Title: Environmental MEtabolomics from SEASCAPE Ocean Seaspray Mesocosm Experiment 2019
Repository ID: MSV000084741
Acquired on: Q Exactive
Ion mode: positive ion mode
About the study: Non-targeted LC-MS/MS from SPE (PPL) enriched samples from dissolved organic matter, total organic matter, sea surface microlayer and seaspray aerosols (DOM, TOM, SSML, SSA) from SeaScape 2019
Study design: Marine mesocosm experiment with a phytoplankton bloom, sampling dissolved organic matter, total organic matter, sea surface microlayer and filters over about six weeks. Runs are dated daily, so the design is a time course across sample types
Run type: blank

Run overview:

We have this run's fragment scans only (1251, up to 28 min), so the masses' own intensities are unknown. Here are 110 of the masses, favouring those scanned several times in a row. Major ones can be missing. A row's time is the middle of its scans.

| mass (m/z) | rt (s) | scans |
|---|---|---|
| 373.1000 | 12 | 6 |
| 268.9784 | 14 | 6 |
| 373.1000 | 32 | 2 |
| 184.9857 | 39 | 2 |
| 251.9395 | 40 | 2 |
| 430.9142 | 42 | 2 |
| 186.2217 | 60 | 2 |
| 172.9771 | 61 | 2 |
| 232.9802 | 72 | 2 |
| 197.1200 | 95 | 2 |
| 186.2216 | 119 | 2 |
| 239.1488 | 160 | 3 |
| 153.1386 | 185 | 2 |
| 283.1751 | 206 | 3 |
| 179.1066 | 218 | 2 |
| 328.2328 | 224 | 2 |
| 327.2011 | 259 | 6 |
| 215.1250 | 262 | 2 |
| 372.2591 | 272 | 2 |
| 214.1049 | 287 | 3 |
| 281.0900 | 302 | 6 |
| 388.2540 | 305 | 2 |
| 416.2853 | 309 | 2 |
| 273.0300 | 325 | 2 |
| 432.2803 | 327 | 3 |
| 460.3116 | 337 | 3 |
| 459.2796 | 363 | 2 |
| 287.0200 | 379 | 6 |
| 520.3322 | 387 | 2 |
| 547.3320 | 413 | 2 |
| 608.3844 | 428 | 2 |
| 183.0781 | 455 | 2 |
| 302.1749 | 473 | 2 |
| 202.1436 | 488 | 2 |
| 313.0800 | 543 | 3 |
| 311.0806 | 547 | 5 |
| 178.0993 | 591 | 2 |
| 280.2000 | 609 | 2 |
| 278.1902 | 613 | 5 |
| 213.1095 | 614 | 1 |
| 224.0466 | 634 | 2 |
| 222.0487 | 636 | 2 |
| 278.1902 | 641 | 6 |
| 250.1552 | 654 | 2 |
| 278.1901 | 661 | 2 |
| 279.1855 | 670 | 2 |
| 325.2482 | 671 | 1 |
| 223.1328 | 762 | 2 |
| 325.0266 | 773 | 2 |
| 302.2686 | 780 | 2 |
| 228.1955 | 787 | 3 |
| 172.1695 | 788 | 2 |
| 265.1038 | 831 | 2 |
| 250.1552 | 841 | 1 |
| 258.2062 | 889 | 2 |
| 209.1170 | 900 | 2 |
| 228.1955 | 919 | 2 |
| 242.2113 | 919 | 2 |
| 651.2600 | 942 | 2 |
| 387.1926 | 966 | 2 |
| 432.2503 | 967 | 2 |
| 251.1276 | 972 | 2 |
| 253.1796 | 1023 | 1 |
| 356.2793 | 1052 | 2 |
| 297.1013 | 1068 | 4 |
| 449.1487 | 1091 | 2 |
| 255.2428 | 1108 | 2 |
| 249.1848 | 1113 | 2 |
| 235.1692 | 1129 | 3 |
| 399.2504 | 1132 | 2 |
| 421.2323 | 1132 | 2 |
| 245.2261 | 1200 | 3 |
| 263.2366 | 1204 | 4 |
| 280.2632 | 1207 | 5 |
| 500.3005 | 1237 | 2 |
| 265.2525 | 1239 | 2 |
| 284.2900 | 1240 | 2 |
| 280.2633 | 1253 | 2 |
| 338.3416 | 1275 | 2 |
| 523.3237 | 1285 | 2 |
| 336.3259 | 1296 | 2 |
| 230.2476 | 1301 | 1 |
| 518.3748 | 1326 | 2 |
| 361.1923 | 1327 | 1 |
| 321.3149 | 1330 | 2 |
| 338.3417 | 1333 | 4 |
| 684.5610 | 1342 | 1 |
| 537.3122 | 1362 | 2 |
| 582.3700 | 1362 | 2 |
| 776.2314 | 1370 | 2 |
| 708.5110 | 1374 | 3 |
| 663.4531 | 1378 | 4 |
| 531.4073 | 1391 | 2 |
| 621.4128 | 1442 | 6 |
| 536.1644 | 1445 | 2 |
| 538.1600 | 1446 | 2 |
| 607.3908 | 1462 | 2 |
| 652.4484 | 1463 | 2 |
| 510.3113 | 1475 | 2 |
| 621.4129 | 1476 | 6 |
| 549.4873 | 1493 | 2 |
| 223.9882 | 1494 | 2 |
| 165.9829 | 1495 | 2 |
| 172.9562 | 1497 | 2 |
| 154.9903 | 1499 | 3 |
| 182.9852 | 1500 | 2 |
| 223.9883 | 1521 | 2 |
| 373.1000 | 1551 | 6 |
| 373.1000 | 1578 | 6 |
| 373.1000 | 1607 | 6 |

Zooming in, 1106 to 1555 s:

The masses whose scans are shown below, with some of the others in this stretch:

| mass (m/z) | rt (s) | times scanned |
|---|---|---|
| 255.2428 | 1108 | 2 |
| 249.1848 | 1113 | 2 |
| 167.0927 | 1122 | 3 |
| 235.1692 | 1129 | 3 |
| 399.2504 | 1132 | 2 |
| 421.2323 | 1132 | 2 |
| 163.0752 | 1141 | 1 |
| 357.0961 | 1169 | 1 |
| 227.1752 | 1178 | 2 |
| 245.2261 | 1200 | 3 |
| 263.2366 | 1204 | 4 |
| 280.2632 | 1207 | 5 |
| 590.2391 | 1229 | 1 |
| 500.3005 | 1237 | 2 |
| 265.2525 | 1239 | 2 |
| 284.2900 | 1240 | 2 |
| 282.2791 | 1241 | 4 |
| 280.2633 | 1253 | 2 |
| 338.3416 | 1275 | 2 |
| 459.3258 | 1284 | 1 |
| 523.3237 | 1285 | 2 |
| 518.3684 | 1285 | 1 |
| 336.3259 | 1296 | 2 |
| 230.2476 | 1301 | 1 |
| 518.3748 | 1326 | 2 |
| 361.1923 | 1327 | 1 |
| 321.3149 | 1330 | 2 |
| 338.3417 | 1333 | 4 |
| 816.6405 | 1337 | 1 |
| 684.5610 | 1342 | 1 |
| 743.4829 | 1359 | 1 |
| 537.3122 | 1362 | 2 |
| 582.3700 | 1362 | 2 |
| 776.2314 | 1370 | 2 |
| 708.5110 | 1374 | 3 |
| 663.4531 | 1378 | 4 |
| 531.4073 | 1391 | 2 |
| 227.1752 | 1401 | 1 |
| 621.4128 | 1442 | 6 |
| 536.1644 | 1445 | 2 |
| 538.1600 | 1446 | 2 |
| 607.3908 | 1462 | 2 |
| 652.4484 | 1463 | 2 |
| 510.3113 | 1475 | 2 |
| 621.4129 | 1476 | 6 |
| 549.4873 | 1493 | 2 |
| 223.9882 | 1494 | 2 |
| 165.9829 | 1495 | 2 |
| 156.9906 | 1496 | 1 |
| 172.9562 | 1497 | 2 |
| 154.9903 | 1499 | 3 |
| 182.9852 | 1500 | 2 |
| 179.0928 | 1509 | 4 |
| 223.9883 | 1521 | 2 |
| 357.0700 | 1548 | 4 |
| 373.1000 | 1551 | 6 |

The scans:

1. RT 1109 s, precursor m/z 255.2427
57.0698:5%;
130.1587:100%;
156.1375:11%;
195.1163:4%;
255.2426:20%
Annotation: Ion C15H31N2O+, likely [M+H]+ of C15H30N2O; structure open. Estimated probability 0.97. Class: Organic carbonic acids and derivatives.
Possible structures for C15H30N2O [M+H]+ (probability):
  1,1-dibutyl-3-cyclohexylurea, CCCCN(CCCC)C(=O)NC1CCCCC1 (0.32)
  3-cyclohexyl-1,1-bis(2-methylpropyl)urea, CC(C)CN(CC(C)C)C(=O)NC1CCCCC1 (0.17)
  other (0.51)
Peak formulas, by exact mass:
  255.2426 precursor
  156.1375 C9H18NO+
  130.1587 C8H20N+
  57.0698 C4H9+

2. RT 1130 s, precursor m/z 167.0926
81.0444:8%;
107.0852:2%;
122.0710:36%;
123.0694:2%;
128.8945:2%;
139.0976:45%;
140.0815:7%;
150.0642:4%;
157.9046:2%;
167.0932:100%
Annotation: Ion C7H11N4O+, likely [M+H]+ of C7H10N4O; structure open. Estimated probability 0.85. Class: Diazines.
Possible structures for C7H10N4O [M+H]+ (probability):
  4-amino-5-formamidomethyl-2-methylpyrimidine, Cc1ncc(CNC=O)c(N)n1 (0.36)
  other (0.64)
Peak formulas, by exact mass:
  167.0932 precursor
  140.0815 C6H10N3O+
  139.0976 C6H11N4+
  122.0710 C6H8N3+
  81.0444 C4H5N2+

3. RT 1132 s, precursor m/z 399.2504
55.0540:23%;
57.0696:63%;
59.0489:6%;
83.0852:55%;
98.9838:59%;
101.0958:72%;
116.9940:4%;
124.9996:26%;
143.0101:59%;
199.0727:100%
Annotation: [M+H]+ of Tri(butoxyethyl)phosphate (C18H39O7P); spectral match. CCCCOCCOP(=O)(OCCOCCCC)OCCOCCCC. (Organic phosphoric acids and derivatives).
Peak formulas, by exact mass:
  199.0727 C6H16O5P+
  143.0101 C2H8O5P+
  124.9996 C2H6O4P+
  101.0958 C6H13O+
  98.9838 H4O4P+
  83.0852 C6H11+
  59.0489 C3H7O+
  57.0696 C4H9+
  55.0540 C4H7+

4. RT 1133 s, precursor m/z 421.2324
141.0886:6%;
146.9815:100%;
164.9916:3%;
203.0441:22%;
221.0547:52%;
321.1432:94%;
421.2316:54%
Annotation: Comes out with scan 3, and the two masses fit one molecule, C18H39O7P, as [M+H]+ there and [M+Na]+ here. The ion is then C18H39NaO7P+.
Possible structures for C18H39O7P [M+Na]+ (probability):
  Tri(butoxyethyl)phosphate, CCCCOCCOP(=O)(OCCOCCCC)OCCOCCCC (0.17)
  other (0.83)
Peak formulas, by exact mass:
  421.2316 precursor
  321.1432 C12H27NaO6P+
  221.0547 C6H15NaO5P+
  203.0441 C6H13NaO4P+
  146.9815 C2H5NaO4P+
  141.0886 C6H14NaO2+

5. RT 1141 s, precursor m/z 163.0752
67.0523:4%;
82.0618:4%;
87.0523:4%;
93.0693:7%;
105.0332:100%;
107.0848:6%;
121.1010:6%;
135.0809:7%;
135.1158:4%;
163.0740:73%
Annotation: Composition C10H11O2+; not identified further. Estimated probability 1.00.
Possible structures for C10H10O2 [M+H]+ (probability):
  Allyl benzoate, C=CCOC(=O)c1ccccc1 (0.38)
  Benzoylacetone, CC(=O)CC(=O)c1ccccc1 (0.10)
  cyclopropyl benzoate, O=C(OC1CC1)c1ccccc1 (0.06)
  other (0.46)
Peak formulas, by exact mass:
  163.0740 precursor
  135.0809 C9H11O+
  107.0848 C8H11+
  105.0332 C7H5O+
  93.0693 C7H9+

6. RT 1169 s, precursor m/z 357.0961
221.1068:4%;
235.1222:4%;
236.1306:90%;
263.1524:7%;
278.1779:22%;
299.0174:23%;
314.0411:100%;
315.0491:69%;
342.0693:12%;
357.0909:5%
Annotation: Best ion formula, uncertain: C19H22BrN2+. Estimated probability 0.61.
Peak formulas, by exact mass:
  315.0491 C16H16BrN2+
  314.0411 C16H15BrN2+•
  299.0174 C15H12BrN2+
  278.1779 C19H22N2+•
  236.1306 C16H16N2+•
  235.1222 C16H15N2+
  221.1068 C15H13N2+

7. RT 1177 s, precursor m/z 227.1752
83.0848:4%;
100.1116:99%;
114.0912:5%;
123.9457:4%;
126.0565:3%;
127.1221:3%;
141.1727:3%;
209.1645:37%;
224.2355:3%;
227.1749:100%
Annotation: Ion C12H23N2O2+, likely [M+H]+ of C12H22N2O2; structure open. Estimated probability 0.81.
Possible structures for C12H22N2O2 [M+H]+ (probability):
  1,8-diazacyclotetradecane-2,7-dione, O=C1CCCCC(=O)NCCCCCCN1 (0.37)
  other (0.63)
Peak formulas, by exact mass:
  227.1749 precursor
  209.1645 C12H21N2O+
  114.0912 C6H12NO+
  100.1116 C6H14N+

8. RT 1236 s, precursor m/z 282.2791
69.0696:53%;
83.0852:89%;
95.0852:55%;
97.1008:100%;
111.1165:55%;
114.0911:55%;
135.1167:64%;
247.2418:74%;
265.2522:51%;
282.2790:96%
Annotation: A weak lead: FA 18:1 amide, C18H35NO, [M+H]+. Estimated probability 0.52.
Peak formulas, by exact mass:
  282.2790 precursor
  265.2522 C18H33O+
  247.2418 C18H31+
  135.1167 C10H15+
  114.0911 C6H12NO+
  111.1165 C8H15+
  97.1008 C7H13+
  95.0852 C7H11+
  83.0852 C6H11+
  69.0696 C5H9+

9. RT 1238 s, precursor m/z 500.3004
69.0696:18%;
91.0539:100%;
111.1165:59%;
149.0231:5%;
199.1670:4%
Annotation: Composition C29H42NO6+; not identified further. Estimated probability 0.98. Class: Benzene and substituted derivatives.
Peak formulas, by exact mass:
  149.0231 C8H5O3+
  111.1165 C8H15+
  91.0539 C7H7+
  69.0696 C5H9+

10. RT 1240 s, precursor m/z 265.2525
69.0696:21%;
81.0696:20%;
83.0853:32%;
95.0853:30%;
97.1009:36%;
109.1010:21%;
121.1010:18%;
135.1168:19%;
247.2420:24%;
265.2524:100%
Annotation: Appears at about the same time as scan 8, and together they fit one molecule, C18H35NO, as [M+H]+ there and [M+H-NH3]+ here. That would make the ion C18H33O+.
Peak formulas, by exact mass:
  265.2524 precursor
  247.2420 C18H31+
  135.1168 C10H15+
  121.1010 C9H13+
  109.1010 C8H13+
  97.1009 C7H13+
  95.0853 C7H11+
  83.0853 C6H11+
  81.0696 C6H9+
  69.0696 C5H9+

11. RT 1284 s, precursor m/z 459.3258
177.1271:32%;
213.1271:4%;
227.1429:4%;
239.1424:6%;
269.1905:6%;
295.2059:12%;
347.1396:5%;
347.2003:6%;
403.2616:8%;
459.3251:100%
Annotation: Best ion formula, uncertain: C32H43O2+. Estimated probability 0.53.
Possible structures for C32H42O2 [M+H]+ (probability):
  Cc1cc(Cc2cc(Cc3cc(C)cc(C(C)(C)C)c3O)c(C)cc2C)c(O)c(C(C)(C)C)c1 (0.15)
  Cc1cc(C)c(Cc2cc(C(C)(C)C)cc(C)c2O)cc1Cc1cc(C(C)(C)C)cc(C)c1O (0.06)
  other (0.79)
Peak formulas, by exact mass:
  459.3251 precursor
  403.2616 C28H35O2+
  347.2003 C24H27O2+
  295.2059 C21H27O+
  239.1424 C17H19O+
  227.1429 C16H19O+
  213.1271 C15H17O+
  177.1271 C12H17O+

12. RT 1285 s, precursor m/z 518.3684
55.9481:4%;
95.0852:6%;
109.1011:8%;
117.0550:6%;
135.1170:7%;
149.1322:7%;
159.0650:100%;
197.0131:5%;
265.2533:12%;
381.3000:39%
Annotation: Ion C27H52NO8+, likely [M+NH4]+ of C27H48O8; structure open. Estimated probability 0.96.
Possible structures for C27H48O8 [M+NH4]+ (probability):
  2,3-diacetyloxypropyl 12-acetyloxyoctadecanoate, CCCCCCC(CCCCCCCCCCC(=O)OCC(COC(C)=O)OC(C)=O)OC(C)=O (0.45)
  1,3-diacetyloxypropan-2-yl 12-acetyloxyoctadecanoate, CCCCCCC(CCCCCCCCCCC(=O)OC(COC(C)=O)COC(C)=O)OC(C)=O (0.07)
  CCCCCCCC(CCCCCCCCCC(=O)OCC(COC(C)=O)OC(C)=O)OC(C)=O (0.06)
  2,3-diacetyloxypropyl 9-acetyloxyoctadecanoate, CCCCCCCCCC(CCCCCCCC(=O)OCC(COC(C)=O)OC(C)=O)OC(C)=O (0.04)
  1,3-diacetyloxypropan-2-yl 10-acetyloxyoctadecanoate, CCCCCCCCC(CCCCCCCCC(=O)OC(COC(C)=O)COC(C)=O)OC(C)=O (0.03)
  other (0.35)
Peak formulas, by exact mass:
  381.3000 C23H41O4+
  159.0650 C7H11O4+
  149.1322 C11H17+
  135.1170 C10H15+
  117.0550 C5H9O3+
  109.1011 C8H13+
  95.0852 C7H11+

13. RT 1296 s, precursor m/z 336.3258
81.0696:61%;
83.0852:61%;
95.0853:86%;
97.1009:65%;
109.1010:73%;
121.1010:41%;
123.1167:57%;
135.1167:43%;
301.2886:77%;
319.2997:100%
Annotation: Ion C22H42NO+, likely [M+H]+ of C22H41NO; structure open. Estimated probability 0.94.
Peak formulas, by exact mass:
  319.2997 C22H39O+
  301.2886 C22H37+
  135.1167 C10H15+
  123.1167 C9H15+
  121.1010 C9H13+
  109.1010 C8H13+
  97.1009 C7H13+
  95.0853 C7H11+
  83.0852 C6H11+
  81.0696 C6H9+

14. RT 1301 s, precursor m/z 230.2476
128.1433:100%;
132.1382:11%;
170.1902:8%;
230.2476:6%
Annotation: Composition C14H32NO+; not identified further. Estimated probability 0.99.
Peak formulas, by exact mass:
  230.2476 precursor
  170.1902 C11H24N+
  132.1382 C7H18NO+
  128.1433 C8H18N+

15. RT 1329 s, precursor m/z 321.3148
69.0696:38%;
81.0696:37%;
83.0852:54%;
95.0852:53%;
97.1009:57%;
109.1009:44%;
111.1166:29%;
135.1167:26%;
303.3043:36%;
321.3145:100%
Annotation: Composition C22H41O+; not identified further. Estimated probability 1.00. Class: Fatty Acyls.
Peak formulas, by exact mass:
  321.3145 precursor
  303.3043 C22H39+
  135.1167 C10H15+
  111.1166 C8H15+
  109.1009 C8H13+
  97.1009 C7H13+
  95.0852 C7H11+
  83.0852 C6H11+
  81.0696 C6H9+
  69.0696 C5H9+

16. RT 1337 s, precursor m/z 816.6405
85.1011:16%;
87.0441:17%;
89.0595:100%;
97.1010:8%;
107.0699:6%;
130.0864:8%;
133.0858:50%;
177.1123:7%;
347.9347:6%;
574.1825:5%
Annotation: Ion C42H90NO13+, likely [M+NH4]+ of C42H86O13; structure open. Estimated probability 0.93. Class: Organooxygen compounds.
Possible structures for C42H86O13 [M+NH4]+ (probability):
  CCCCCCCCCCCCCCCCCCOCCOCCOCCOCCOCCOCCOCCOCCOCCOCCOCCOCCO (0.48)
  CCCCCCCCC(CCCCCCCC)COCCOCCOCCOCCOCCOCCOCCOCCOCCOCCOCCOCCO (0.03)
  other (0.49)
Peak formulas, by exact mass:
  177.1123 C8H17O4+
  133.0858 C6H13O3+
  107.0699 C4H11O3+
  97.1010 C7H13+
  89.0595 C4H9O2+
  87.0441 C4H7O2+
  85.1011 C6H13+

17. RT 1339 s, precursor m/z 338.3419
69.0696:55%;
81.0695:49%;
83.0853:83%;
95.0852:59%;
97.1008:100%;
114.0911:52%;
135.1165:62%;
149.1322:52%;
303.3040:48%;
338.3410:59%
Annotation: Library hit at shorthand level: FA 22:1 amide | C22H43NO | [M+H]+. (fatty acid amide).
Peak formulas, by exact mass:
  338.3410 precursor
  303.3040 C22H39+
  149.1322 C11H17+
  135.1165 C10H15+
  114.0911 C6H12NO+
  97.1008 C7H13+
  95.0852 C7H11+
  83.0853 C6H11+
  81.0695 C6H9+
  69.0696 C5H9+

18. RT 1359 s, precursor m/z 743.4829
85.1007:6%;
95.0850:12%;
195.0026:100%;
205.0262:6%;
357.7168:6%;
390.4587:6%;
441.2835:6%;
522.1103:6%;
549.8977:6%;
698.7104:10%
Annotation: Best ion formula, uncertain: C38H73NaO10P+.
Peak formulas, by exact mass:
  441.2835 C24H41O7+
  195.0026 C3H9NaO6P+
  95.0850 C7H11+
  85.1007 C6H13+

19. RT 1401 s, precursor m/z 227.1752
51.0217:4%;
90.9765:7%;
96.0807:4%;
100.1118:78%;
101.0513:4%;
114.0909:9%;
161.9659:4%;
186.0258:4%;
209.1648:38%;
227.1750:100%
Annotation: Ion C12H23N2O2+, likely [M+H]+ of C12H22N2O2; structure open. Estimated probability 0.82.
Possible structures for C12H22N2O2 [M+H]+ (probability):
  1,8-diazacyclotetradecane-2,7-dione, O=C1CCCCC(=O)NCCCCCCN1 (0.37)
  other (0.63)
Peak formulas, by exact mass:
  227.1750 precursor
  209.1648 C12H21N2O+
  114.0909 C6H12NO+
  100.1118 C6H14N+
  96.0807 C6H10N+

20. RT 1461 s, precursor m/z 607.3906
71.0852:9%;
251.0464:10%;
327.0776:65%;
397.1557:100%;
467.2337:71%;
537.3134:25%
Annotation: Ion C38H56O4P+, likely [M+H]+ of C38H55O4P; structure open. Estimated probability 0.96. Class: Organic phosphoric acids and derivatives.
Possible structures for C38H55O4P [M+H]+ (probability):
  CCC(C)(C)c1ccc(OP(=O)(Oc2ccccc2)Oc2ccc(C(C)(C)CC)cc2C(C)(C)CC)c(C(C)(C)CC)c1 (in silico) (0.11)
  CCC(C)(C)c1ccc(OP(=O)(Oc2ccc(C(C)(C)CC)cc2)Oc2ccc(C(C)(C)CC)cc2C(C)(C)CC)cc1 (in silico) (0.05)
  other (0.84)
Peak formulas, by exact mass:
  537.3134 C33H46O4P+
  467.2337 C28H36O4P+
  397.1557 C23H26O4P+
  327.0776 C18H16O4P+
  251.0464 C12H12O4P+
  71.0852 C5H11+

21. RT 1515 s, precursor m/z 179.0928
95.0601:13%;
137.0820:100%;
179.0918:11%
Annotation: Composition C8H11N4O+; not identified further. Estimated probability 1.00.
Peak formulas, by exact mass:
  179.0918 precursor
  137.0820 C6H9N4+
  95.0601 C5H7N2+

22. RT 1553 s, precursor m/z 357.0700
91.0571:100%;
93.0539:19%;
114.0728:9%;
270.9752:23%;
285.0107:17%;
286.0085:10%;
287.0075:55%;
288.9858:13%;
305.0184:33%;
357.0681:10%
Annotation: Candidate ion formulas, none certain: C18H14FN2O3S+ 0.14.

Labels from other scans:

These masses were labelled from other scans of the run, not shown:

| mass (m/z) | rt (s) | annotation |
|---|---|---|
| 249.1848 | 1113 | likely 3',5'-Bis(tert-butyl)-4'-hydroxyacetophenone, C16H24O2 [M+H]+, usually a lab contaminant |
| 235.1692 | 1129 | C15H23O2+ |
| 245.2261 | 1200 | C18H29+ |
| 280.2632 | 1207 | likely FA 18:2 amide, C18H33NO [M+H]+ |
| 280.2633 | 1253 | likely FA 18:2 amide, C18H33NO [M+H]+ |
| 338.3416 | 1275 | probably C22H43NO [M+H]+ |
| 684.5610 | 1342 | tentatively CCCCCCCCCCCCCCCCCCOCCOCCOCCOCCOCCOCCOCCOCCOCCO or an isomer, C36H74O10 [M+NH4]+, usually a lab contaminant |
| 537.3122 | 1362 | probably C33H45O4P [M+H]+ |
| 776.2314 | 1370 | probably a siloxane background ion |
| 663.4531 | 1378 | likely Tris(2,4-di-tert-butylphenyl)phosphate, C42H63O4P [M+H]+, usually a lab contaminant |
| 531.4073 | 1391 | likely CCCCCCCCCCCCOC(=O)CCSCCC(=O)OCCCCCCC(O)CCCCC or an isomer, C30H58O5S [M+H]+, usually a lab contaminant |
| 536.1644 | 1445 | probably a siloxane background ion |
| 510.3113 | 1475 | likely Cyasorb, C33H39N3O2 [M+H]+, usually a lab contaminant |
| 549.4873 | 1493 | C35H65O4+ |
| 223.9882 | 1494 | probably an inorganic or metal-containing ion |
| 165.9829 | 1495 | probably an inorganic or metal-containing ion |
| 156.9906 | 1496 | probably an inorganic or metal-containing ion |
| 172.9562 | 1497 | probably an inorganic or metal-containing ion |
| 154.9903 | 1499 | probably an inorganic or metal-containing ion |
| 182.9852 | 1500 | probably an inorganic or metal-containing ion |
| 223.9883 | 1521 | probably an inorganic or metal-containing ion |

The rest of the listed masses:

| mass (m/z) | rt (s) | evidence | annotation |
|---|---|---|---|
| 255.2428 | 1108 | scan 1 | probably C15H30N2O [M+H]+ |
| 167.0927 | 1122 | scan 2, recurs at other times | probably C7H10N4O [M+H]+ (perhaps background, or a peak's tail) |
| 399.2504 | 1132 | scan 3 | putatively Tri(butoxyethyl)phosphate, C18H39O7P [M+H]+, usually a lab contaminant |
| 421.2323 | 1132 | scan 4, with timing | probably [M+Na]+ of the molecule that gives 399.2504 (putatively Tri(butoxyethyl)phosphate), usually a lab contaminant |
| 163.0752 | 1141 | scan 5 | C10H11O2+ |
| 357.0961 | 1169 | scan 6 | tentatively C19H22BrN2+ |
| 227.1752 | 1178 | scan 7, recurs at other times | probably C12H22N2O2 [M+H]+ (perhaps background, or a peak's tail) |
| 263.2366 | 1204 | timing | probably [M+H-NH3]+ of the molecule that gives 280.2632 (likely FA 18:2 amide) |
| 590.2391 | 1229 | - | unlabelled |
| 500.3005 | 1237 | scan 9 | C29H42NO6+ |
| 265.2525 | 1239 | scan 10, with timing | probably [M+H-NH3]+ of the molecule that gives 282.2791 (tentatively FA 18:1 amide), usually a lab contaminant |
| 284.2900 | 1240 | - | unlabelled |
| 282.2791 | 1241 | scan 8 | tentatively FA 18:1 amide, C18H35NO [M+H]+, usually a lab contaminant |
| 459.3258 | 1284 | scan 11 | tentatively C32H43O2+ |
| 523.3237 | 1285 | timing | probably [M+Na]+ of the molecule that gives 518.3684 (C27H48O8) |
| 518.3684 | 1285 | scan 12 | probably C27H48O8 [M+NH4]+ |
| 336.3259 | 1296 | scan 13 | probably C22H41NO [M+H]+ |
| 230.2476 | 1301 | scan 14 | C14H32NO+ |
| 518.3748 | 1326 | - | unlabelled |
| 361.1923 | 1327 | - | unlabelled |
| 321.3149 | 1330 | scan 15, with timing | probably [M+H-NH3]+ of the molecule that gives 338.3417 (putatively FA 22:1 amide), usually a lab contaminant |
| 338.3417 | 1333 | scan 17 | putatively FA 22:1 amide, C22H43NO [M+H]+, usually a lab contaminant |
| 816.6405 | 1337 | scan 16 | probably C42H86O13 [M+NH4]+ |
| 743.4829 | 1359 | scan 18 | tentatively C38H73NaO10P+ |
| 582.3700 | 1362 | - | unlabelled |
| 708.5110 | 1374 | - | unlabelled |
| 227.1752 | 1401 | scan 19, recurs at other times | probably C12H22N2O2 [M+H]+ (perhaps background, or a peak's tail) |
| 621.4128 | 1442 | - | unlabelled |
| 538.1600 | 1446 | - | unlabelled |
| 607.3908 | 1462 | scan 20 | probably C38H55O4P [M+H]+ |
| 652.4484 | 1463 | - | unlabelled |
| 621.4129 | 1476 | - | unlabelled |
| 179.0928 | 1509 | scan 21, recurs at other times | C8H11N4O+ (perhaps background, or a peak's tail) |
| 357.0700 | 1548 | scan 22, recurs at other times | unlabelled (perhaps background, or a peak's tail) |
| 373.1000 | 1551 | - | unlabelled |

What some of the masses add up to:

- At 1132 s, 2 masses probably come from one molecule, putatively Tri(butoxyethyl)phosphate (C18H39O7P), usually a lab contaminant: 399.2504 [M+H]+ and 421.2323 [M+Na]+.
- At 1207 s, 2 masses probably come from one molecule, likely FA 18:2 amide (C18H33NO): 280.2632 [M+H]+ and 263.2366 [M+H-NH3]+.
- At 1241 s, 2 masses probably come from one molecule, tentatively FA 18:1 amide (C18H35NO), usually a lab contaminant: 282.2791 [M+H]+ and 265.2525 [M+H-NH3]+.
- At 1285 s, 2 masses probably come from one molecule, C27H48O8: 518.3684 [M+NH4]+ and 523.3237 [M+Na]+.
- At 1333 s, 2 masses probably come from one molecule, putatively FA 22:1 amide (C22H43NO), usually a lab contaminant: 338.3417 [M+H]+ and 321.3149 [M+H-NH3]+.